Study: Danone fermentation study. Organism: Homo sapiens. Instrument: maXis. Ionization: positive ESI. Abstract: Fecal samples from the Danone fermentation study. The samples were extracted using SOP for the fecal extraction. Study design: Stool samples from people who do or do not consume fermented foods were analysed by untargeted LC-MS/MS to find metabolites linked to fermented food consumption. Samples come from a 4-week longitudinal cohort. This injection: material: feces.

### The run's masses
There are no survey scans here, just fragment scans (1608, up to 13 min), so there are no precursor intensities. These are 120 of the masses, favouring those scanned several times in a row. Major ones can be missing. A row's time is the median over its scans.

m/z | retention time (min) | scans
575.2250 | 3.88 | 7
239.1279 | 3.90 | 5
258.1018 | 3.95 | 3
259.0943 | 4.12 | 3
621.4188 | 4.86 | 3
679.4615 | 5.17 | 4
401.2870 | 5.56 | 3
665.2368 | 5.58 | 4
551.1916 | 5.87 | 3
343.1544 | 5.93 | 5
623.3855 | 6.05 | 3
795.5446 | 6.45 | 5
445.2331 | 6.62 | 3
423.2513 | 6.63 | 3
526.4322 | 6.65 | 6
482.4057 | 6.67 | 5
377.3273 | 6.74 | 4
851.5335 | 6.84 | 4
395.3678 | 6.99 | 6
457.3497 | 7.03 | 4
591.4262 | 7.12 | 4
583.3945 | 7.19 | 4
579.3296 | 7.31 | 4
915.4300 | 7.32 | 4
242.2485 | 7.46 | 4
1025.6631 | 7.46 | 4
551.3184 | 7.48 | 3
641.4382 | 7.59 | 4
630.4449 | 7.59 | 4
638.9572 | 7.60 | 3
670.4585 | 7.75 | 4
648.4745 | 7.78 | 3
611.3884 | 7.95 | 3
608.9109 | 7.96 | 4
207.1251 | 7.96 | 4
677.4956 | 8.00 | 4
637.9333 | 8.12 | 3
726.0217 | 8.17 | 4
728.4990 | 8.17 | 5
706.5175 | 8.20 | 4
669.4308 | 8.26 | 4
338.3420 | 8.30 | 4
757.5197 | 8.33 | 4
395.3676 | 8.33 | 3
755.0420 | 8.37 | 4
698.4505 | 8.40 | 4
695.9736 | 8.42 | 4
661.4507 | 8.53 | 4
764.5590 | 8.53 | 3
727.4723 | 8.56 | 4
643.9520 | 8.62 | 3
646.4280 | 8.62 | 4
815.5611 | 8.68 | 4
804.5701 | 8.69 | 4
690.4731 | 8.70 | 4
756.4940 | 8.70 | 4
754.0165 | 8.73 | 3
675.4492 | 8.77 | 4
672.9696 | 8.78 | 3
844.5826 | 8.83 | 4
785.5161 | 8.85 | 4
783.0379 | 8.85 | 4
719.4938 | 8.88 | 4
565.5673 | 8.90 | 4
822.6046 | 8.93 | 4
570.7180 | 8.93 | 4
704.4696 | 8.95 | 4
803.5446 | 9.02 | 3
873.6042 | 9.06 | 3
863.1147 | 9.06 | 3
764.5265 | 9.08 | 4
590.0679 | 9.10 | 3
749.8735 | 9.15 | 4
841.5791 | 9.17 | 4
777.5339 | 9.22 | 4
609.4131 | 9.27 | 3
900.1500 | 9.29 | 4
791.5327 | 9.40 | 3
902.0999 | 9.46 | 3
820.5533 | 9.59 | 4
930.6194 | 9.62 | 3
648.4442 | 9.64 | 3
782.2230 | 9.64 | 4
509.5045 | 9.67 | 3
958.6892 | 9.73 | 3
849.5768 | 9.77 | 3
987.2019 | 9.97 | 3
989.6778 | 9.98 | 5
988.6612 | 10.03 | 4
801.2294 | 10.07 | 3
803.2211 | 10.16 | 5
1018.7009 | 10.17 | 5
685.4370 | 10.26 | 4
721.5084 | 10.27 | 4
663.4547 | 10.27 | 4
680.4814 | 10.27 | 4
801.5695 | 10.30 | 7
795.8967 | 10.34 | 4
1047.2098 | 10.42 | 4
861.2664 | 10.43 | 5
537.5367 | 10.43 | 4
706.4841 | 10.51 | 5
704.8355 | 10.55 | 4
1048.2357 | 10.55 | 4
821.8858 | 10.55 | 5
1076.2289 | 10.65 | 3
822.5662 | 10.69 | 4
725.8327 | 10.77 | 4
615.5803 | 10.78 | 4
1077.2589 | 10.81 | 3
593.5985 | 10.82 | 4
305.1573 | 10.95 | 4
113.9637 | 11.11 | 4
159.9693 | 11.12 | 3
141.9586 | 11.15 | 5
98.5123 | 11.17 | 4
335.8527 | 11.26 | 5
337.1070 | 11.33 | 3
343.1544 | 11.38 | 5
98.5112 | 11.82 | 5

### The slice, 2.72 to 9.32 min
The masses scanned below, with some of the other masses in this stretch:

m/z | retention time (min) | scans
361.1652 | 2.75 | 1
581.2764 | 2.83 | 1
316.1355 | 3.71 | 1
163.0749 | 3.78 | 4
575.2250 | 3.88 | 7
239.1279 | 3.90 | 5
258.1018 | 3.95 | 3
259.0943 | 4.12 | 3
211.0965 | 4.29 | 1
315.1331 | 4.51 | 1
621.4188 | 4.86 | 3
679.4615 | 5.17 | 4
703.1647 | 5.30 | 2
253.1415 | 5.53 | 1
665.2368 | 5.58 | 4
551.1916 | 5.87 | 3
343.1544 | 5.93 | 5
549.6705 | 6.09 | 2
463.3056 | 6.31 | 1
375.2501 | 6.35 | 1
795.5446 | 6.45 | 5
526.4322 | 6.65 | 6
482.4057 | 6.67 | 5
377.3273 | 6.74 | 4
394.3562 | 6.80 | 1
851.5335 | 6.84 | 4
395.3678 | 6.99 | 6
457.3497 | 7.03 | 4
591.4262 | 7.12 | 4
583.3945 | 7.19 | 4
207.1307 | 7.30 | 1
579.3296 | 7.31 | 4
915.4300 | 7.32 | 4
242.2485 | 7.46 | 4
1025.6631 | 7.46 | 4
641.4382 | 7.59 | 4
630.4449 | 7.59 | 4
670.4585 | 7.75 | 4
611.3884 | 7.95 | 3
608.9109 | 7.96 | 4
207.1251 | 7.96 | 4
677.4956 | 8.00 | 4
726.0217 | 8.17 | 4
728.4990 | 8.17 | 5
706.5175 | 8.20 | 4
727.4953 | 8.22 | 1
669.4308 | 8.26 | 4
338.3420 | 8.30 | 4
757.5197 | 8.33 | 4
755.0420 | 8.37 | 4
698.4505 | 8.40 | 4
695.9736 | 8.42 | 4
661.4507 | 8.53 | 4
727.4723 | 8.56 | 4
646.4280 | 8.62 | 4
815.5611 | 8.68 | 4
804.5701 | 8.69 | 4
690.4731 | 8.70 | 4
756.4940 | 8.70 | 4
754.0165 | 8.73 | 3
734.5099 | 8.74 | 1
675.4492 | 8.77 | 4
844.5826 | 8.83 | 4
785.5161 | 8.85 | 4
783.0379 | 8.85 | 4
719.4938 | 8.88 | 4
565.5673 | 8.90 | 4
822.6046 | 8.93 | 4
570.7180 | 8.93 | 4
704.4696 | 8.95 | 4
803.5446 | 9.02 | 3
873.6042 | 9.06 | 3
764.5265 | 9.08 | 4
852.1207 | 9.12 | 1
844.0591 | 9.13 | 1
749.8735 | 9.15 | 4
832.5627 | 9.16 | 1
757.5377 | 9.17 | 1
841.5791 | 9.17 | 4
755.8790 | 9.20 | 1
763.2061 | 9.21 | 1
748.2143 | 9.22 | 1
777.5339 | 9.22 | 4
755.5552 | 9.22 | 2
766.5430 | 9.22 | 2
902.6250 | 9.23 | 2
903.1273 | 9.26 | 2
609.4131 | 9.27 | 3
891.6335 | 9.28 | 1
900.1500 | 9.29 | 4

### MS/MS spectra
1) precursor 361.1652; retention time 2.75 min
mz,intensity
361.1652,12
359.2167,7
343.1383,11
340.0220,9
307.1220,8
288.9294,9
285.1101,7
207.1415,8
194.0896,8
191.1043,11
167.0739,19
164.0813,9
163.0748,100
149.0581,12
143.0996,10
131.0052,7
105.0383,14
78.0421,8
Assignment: Composition C20H25O6+; not identified further.
Peak assignments: m/z 361.1652 C20H25O6+ (precursor); m/z 285.1101 C17H17O4+ loss of C3H8O2; m/z 163.0748 C10H11O2+ loss of C10H14O4

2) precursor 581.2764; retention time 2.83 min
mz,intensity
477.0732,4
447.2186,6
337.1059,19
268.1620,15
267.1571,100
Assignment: Best ion formula, uncertain: C34H37N4O5+.
Peak assignments: m/z 337.1059 C20H17O5+; m/z 267.1571 C13H21N3O3+•

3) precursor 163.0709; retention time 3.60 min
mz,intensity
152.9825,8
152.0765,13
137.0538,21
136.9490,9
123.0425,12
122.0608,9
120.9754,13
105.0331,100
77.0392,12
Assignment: No confident formula. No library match.

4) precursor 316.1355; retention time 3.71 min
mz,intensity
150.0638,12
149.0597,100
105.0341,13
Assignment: Formula candidates: C18H22NO2S+, score 0.11. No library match.

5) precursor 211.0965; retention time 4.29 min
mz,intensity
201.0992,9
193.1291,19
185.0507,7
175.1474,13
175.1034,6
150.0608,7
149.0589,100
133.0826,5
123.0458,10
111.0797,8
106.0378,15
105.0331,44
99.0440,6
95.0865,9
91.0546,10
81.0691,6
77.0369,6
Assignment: Tentatively 2-(2-Hydroxyethoxy)ethyl benzoate, O=C(OCCOCCO)c1ccccc1 (C11H14O4, [M+H]+). A better scan would help confirm this.
Peak assignments: m/z 149.0589 C9H9O2+ loss of C2H6O2; m/z 111.0797 C7H11O+ loss of C4H4O3; m/z 105.0331 C7H5O+ loss of C4H10O3; m/z 99.0440 C5H7O2+ loss of C6H8O2; m/z 91.0546 C7H7+ loss of C4H8O4; m/z 81.0691 C6H9+ loss of C5H6O4
Ranked candidates for C11H14O4 [M+H]+: 2-(2-Hydroxyethoxy)ethyl benzoate, O=C(OCCOCCO)c1ccccc1 52%; none of these 48%

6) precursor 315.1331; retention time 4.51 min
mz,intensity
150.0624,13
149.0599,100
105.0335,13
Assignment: Formula candidates: C17H19N2O4+, score 0.61. Top candidate: [M+H]+ of C17H18N2O4. If C17H19N2O4+: peaks explained: 149.0599 C9H9O2+, 105.0335 C7H5O+. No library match.

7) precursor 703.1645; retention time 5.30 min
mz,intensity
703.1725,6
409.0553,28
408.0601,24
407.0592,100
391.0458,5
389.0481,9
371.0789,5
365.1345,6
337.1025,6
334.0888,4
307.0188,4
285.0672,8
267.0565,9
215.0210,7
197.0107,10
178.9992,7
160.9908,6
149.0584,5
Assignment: Formula only (level 4): C39H20F2N8O4, [M+H]+.
Peak assignments: m/z 215.0210 C6H4FN4O4+

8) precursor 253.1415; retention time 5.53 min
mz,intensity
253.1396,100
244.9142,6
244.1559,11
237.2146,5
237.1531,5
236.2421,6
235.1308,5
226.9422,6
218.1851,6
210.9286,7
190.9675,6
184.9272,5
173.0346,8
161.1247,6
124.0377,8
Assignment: Best ion formula, uncertain: C12H22NaO4+. This ion alone may not settle the call.

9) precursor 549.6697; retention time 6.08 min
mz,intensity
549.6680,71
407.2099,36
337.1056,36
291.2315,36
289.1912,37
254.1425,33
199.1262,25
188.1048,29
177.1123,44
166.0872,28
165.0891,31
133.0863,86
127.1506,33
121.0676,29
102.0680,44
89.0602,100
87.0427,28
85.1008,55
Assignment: Low-mass fragments fit 133.0863 C6H13O3+, 89.0602 C4H9O2+, 85.1008 C6H13+. Often a marker: 133.0863 (polyethylene glycol unit), 89.0602 (polyethylene glycol unit); isomers are possible. No confident formula. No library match.

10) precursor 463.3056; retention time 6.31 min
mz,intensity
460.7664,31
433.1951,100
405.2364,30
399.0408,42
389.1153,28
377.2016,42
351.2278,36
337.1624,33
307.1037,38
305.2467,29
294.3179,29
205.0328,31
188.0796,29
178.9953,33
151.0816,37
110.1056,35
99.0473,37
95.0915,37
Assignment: Best ion formula, uncertain: C27H43O6+.

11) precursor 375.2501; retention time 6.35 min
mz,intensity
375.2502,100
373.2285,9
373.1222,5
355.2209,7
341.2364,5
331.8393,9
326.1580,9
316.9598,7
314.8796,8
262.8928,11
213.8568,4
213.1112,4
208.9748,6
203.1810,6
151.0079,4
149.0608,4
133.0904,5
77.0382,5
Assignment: Composition C21H36NaO4+; not identified further. This ion alone may not settle the call.

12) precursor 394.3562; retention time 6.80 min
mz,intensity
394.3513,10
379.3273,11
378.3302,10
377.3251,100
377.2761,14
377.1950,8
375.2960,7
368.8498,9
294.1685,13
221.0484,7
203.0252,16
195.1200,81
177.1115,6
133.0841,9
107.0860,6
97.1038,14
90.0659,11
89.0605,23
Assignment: Low-mass fragments fit 107.0860 C8H11+, 89.0605 C4H9O2+. Often a marker: 89.0605 (polyethylene glycol unit); isomers are possible. No confident formula. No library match.

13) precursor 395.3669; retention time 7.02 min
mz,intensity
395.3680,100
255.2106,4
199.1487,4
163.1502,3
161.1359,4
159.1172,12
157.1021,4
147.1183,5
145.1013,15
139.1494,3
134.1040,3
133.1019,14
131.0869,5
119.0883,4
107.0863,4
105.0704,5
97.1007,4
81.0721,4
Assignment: Composition C29H47+; not identified further. Class: Steroids and steroid derivatives.
Peak assignments: m/z 395.3680 C29H47+ (precursor); m/z 255.2106 C19H27+ loss of C10H20; m/z 199.1487 C15H19+ loss of C14H28; m/z 159.1172 C12H15+; m/z 145.1013 C11H13+; m/z 133.1019 C10H13+; m/z 107.0863 C8H11+; m/z 105.0704 C8H9+; m/z 97.1007 C7H13+
Ranked candidates: Ikshusterol, CCC(CCC(C)C1CCC2C3C(O)C=C4CC(O)CCC4(C)C3CCC12C)C(C)C as [M+H-2H2O]+ 10%; Stigmast-4-ene-3,6-diol, CCC(CCC(C)C1CCC2C3CC(O)C4=CC(O)CCC4(C)C3CCC12C)C(C)C as [M+H-2H2O]+ 6%; CCC(CCC(C)C1CCC2C3C=CC4=CC=CCC4(C)C3CCC12C)C(C)C as [M+H]+ 4%; none of these 80%

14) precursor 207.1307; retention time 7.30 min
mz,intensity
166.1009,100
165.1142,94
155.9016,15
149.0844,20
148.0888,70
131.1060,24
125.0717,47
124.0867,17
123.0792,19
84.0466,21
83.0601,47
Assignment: Low-mass fragments fit 124.0867 C6H10N3+. No confident formula. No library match.

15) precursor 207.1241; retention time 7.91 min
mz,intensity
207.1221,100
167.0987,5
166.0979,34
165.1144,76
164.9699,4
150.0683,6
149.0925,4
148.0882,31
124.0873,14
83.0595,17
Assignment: Level 2: C10H11N3O | [M+NH4]+ | N1=CCC(C)N1C(=O)c1cccnc1 Ambiguous: Azolimine (Cn1c(O)cn(-c2ccccc2)c1=N) fits too. (Organoheterocyclic compounds > Pyridines and derivatives).
Peak assignments: m/z 207.1221 C10H15N4O+ (precursor); m/z 166.0979 C8H12N3O+ loss of C2H3N; m/z 124.0873 C6H10N3+ loss of C4H5NO; m/z 83.0595 C4H7N2+ loss of C6H8N2O

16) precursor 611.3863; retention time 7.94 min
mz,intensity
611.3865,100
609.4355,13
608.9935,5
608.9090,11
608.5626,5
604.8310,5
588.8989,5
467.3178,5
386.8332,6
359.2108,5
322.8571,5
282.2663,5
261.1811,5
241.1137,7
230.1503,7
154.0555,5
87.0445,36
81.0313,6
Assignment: Low-mass fragments fit 87.0445 C4H7O2+. No confident formula. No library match.

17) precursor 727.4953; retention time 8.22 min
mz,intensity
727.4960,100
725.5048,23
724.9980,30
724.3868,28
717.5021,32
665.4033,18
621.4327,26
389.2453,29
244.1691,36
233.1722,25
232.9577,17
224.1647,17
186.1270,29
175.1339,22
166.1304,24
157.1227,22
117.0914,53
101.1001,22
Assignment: Low-mass fragments fit 157.1227 C9H17O2+, 117.0914 C6H13O2+. No confident formula. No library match.

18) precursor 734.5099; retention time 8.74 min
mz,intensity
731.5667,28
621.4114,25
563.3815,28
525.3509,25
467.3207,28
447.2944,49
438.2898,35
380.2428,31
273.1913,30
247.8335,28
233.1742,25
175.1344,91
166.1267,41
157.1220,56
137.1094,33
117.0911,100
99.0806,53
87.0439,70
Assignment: Low-mass fragments fit 117.0911 C6H13O2+, 99.0806 C6H11O+, 87.0439 C4H7O2+. No confident formula. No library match.

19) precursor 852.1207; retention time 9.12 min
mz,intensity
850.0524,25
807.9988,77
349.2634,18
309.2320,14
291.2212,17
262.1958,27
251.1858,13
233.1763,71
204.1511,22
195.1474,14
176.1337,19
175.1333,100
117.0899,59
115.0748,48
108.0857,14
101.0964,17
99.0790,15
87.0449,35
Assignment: Low-mass fragments fit 101.0964 C6H13O+. No confident formula. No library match.

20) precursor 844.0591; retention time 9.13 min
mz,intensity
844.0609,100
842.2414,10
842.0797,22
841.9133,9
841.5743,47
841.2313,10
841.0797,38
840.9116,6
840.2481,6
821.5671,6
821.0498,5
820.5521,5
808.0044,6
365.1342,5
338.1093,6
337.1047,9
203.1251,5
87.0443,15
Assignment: Low-mass fragments fit 87.0443 C4H7O2+. No confident formula. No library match.

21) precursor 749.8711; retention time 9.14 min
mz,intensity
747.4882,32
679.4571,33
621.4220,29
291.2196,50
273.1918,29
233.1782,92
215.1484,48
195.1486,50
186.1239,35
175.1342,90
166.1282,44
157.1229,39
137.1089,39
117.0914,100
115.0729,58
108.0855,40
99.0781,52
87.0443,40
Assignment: Low-mass fragments fit 157.1229 C9H17O2+, 117.0914 C6H13O2+, 87.0443 C4H7O2+. No confident formula. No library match.

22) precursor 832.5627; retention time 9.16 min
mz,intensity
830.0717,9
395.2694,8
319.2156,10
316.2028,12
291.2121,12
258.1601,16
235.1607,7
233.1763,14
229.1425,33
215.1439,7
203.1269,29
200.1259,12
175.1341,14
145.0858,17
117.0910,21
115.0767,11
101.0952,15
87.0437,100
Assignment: Low-mass fragments fit 145.0858 C7H13O3+, 117.0910 C6H13O2+, 87.0437 C4H7O2+. No confident formula. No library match.

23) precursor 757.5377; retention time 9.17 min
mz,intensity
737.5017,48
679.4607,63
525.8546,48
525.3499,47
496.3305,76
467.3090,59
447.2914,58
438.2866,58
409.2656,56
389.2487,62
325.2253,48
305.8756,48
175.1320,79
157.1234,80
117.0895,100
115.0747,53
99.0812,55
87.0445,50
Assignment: Low-mass fragments fit 99.0812 C6H11O+, 87.0445 C4H7O2+. No confident formula. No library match.

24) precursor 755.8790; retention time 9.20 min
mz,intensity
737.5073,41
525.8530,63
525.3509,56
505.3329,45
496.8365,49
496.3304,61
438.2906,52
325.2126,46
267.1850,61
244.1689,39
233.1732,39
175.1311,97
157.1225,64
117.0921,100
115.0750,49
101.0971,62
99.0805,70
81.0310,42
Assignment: Low-mass fragments fit 157.1225 C9H17O2+, 99.0805 C6H11O+. No confident formula. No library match.

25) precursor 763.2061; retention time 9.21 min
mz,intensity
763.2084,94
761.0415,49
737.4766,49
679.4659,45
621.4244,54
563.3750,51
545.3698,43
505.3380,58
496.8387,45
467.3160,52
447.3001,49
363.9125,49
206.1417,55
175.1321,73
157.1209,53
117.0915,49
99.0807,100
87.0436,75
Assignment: Best ion formula, uncertain: C33H40NaO19+.

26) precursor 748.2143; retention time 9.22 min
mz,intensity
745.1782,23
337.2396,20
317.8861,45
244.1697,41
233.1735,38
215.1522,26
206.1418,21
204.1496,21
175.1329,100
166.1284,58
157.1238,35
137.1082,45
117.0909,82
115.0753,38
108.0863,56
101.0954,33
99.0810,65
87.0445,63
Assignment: Low-mass fragments fit 115.0753 C6H11O2+, 99.0810 C6H11O+, 87.0445 C4H7O2+. No confident formula. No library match.

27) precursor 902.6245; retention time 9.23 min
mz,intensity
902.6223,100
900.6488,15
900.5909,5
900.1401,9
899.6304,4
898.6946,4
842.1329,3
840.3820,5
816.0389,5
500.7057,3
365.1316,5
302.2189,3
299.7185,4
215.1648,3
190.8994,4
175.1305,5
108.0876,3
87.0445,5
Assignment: Low-mass fragments fit 87.0445 C4H7O2+. No confident formula. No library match.

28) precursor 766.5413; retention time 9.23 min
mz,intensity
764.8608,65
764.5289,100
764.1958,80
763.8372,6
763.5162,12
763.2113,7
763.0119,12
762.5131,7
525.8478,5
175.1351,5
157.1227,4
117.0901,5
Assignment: Best ion formula, uncertain: C43H77NO8P+. A better scan would help confirm this. Some main peaks are unassigned, so the spectrum may be mixed.

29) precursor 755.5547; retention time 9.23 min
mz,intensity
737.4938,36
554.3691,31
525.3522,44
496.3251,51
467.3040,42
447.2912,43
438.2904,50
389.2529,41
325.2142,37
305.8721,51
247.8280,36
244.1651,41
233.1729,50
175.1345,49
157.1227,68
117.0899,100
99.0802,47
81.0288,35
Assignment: Low-mass fragments fit 157.1227 C9H17O2+. No confident formula. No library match.

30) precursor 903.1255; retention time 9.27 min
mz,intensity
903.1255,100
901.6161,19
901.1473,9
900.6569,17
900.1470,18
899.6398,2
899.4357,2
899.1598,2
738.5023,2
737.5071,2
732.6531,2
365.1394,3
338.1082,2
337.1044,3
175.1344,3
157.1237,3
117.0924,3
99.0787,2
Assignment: No confident formula. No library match.

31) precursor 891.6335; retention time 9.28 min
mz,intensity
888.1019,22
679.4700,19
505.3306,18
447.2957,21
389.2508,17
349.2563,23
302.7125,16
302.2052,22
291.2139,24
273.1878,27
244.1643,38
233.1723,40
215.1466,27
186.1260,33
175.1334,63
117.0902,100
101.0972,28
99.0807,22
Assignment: Low-mass fragments fit 99.0807 C6H11O+. No confident formula. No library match.

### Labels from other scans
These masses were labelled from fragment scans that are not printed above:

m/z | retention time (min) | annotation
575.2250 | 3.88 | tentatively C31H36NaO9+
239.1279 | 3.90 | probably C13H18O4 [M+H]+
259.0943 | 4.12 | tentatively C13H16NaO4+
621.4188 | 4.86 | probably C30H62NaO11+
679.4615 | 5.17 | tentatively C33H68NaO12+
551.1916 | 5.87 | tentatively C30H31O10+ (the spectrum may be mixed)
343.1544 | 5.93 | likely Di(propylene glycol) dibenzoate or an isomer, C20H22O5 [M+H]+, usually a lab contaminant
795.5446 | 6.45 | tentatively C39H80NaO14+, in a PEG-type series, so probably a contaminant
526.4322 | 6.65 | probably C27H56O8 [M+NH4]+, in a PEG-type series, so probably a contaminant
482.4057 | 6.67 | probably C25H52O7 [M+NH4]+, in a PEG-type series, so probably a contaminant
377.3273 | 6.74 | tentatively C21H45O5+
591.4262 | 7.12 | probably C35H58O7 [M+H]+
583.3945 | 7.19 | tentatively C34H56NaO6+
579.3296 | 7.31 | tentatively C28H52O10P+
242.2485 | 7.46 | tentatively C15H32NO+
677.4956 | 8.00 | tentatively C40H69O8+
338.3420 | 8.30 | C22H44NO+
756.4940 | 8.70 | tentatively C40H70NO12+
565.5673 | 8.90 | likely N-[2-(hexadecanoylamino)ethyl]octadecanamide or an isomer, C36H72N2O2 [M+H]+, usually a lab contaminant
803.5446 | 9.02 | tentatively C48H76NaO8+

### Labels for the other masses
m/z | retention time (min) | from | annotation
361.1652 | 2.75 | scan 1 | C20H25O6+
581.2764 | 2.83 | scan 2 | tentatively C34H37N4O5+
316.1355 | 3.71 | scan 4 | unknown
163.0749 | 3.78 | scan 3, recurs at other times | unknown (perhaps background, or a peak's tail)
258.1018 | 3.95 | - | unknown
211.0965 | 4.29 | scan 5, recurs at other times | tentatively 2-(2-Hydroxyethoxy)ethyl benzoate, C11H14O4 [M+H]+, usually a lab contaminant (perhaps background, or a peak's tail)
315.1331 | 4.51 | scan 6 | unknown
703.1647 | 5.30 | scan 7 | probably C39H20F2N8O4 [M+H]+
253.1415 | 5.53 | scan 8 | tentatively C12H22NaO4+
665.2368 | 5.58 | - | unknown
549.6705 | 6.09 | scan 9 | unknown
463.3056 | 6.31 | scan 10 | tentatively C27H43O6+
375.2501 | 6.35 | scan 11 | probably C21H36NaO4+
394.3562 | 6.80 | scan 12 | unknown
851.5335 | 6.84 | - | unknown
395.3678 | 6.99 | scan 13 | C29H47+
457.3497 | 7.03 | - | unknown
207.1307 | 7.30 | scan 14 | unknown
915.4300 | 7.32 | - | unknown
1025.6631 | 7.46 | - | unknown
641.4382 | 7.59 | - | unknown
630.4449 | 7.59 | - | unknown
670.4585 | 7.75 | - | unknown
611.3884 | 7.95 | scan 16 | unknown
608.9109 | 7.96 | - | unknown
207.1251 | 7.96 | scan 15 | putatively CC1CC=NN1C(=O)c1cccnc1 or an isomer, C10H11N3O [M+NH4]+
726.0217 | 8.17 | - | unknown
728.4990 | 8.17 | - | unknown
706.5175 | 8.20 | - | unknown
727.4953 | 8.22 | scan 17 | unknown
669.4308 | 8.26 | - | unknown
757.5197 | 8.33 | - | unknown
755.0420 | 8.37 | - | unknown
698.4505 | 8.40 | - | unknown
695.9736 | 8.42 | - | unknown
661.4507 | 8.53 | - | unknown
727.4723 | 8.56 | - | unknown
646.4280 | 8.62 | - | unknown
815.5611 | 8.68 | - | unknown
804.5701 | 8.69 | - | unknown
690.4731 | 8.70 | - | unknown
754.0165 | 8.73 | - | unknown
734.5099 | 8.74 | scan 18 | unknown
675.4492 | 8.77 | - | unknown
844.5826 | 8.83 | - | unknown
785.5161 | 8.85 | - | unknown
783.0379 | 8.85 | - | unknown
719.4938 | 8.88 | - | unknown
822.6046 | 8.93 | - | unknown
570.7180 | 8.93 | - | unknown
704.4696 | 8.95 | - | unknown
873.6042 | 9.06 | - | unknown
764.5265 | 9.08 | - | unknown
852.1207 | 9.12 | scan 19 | unknown
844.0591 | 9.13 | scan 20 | unknown
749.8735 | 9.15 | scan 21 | unknown
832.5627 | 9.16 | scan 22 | unknown
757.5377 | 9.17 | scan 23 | unknown
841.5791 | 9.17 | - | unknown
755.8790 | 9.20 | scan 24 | unknown
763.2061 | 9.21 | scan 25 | tentatively C33H40NaO19+
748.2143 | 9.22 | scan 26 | unknown
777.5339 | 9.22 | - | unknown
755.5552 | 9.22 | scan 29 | unknown
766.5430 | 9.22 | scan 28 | tentatively C43H77NO8P+ (the spectrum may be mixed)
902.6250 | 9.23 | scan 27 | unknown
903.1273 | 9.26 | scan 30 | unknown
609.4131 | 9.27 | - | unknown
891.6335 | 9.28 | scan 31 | unknown
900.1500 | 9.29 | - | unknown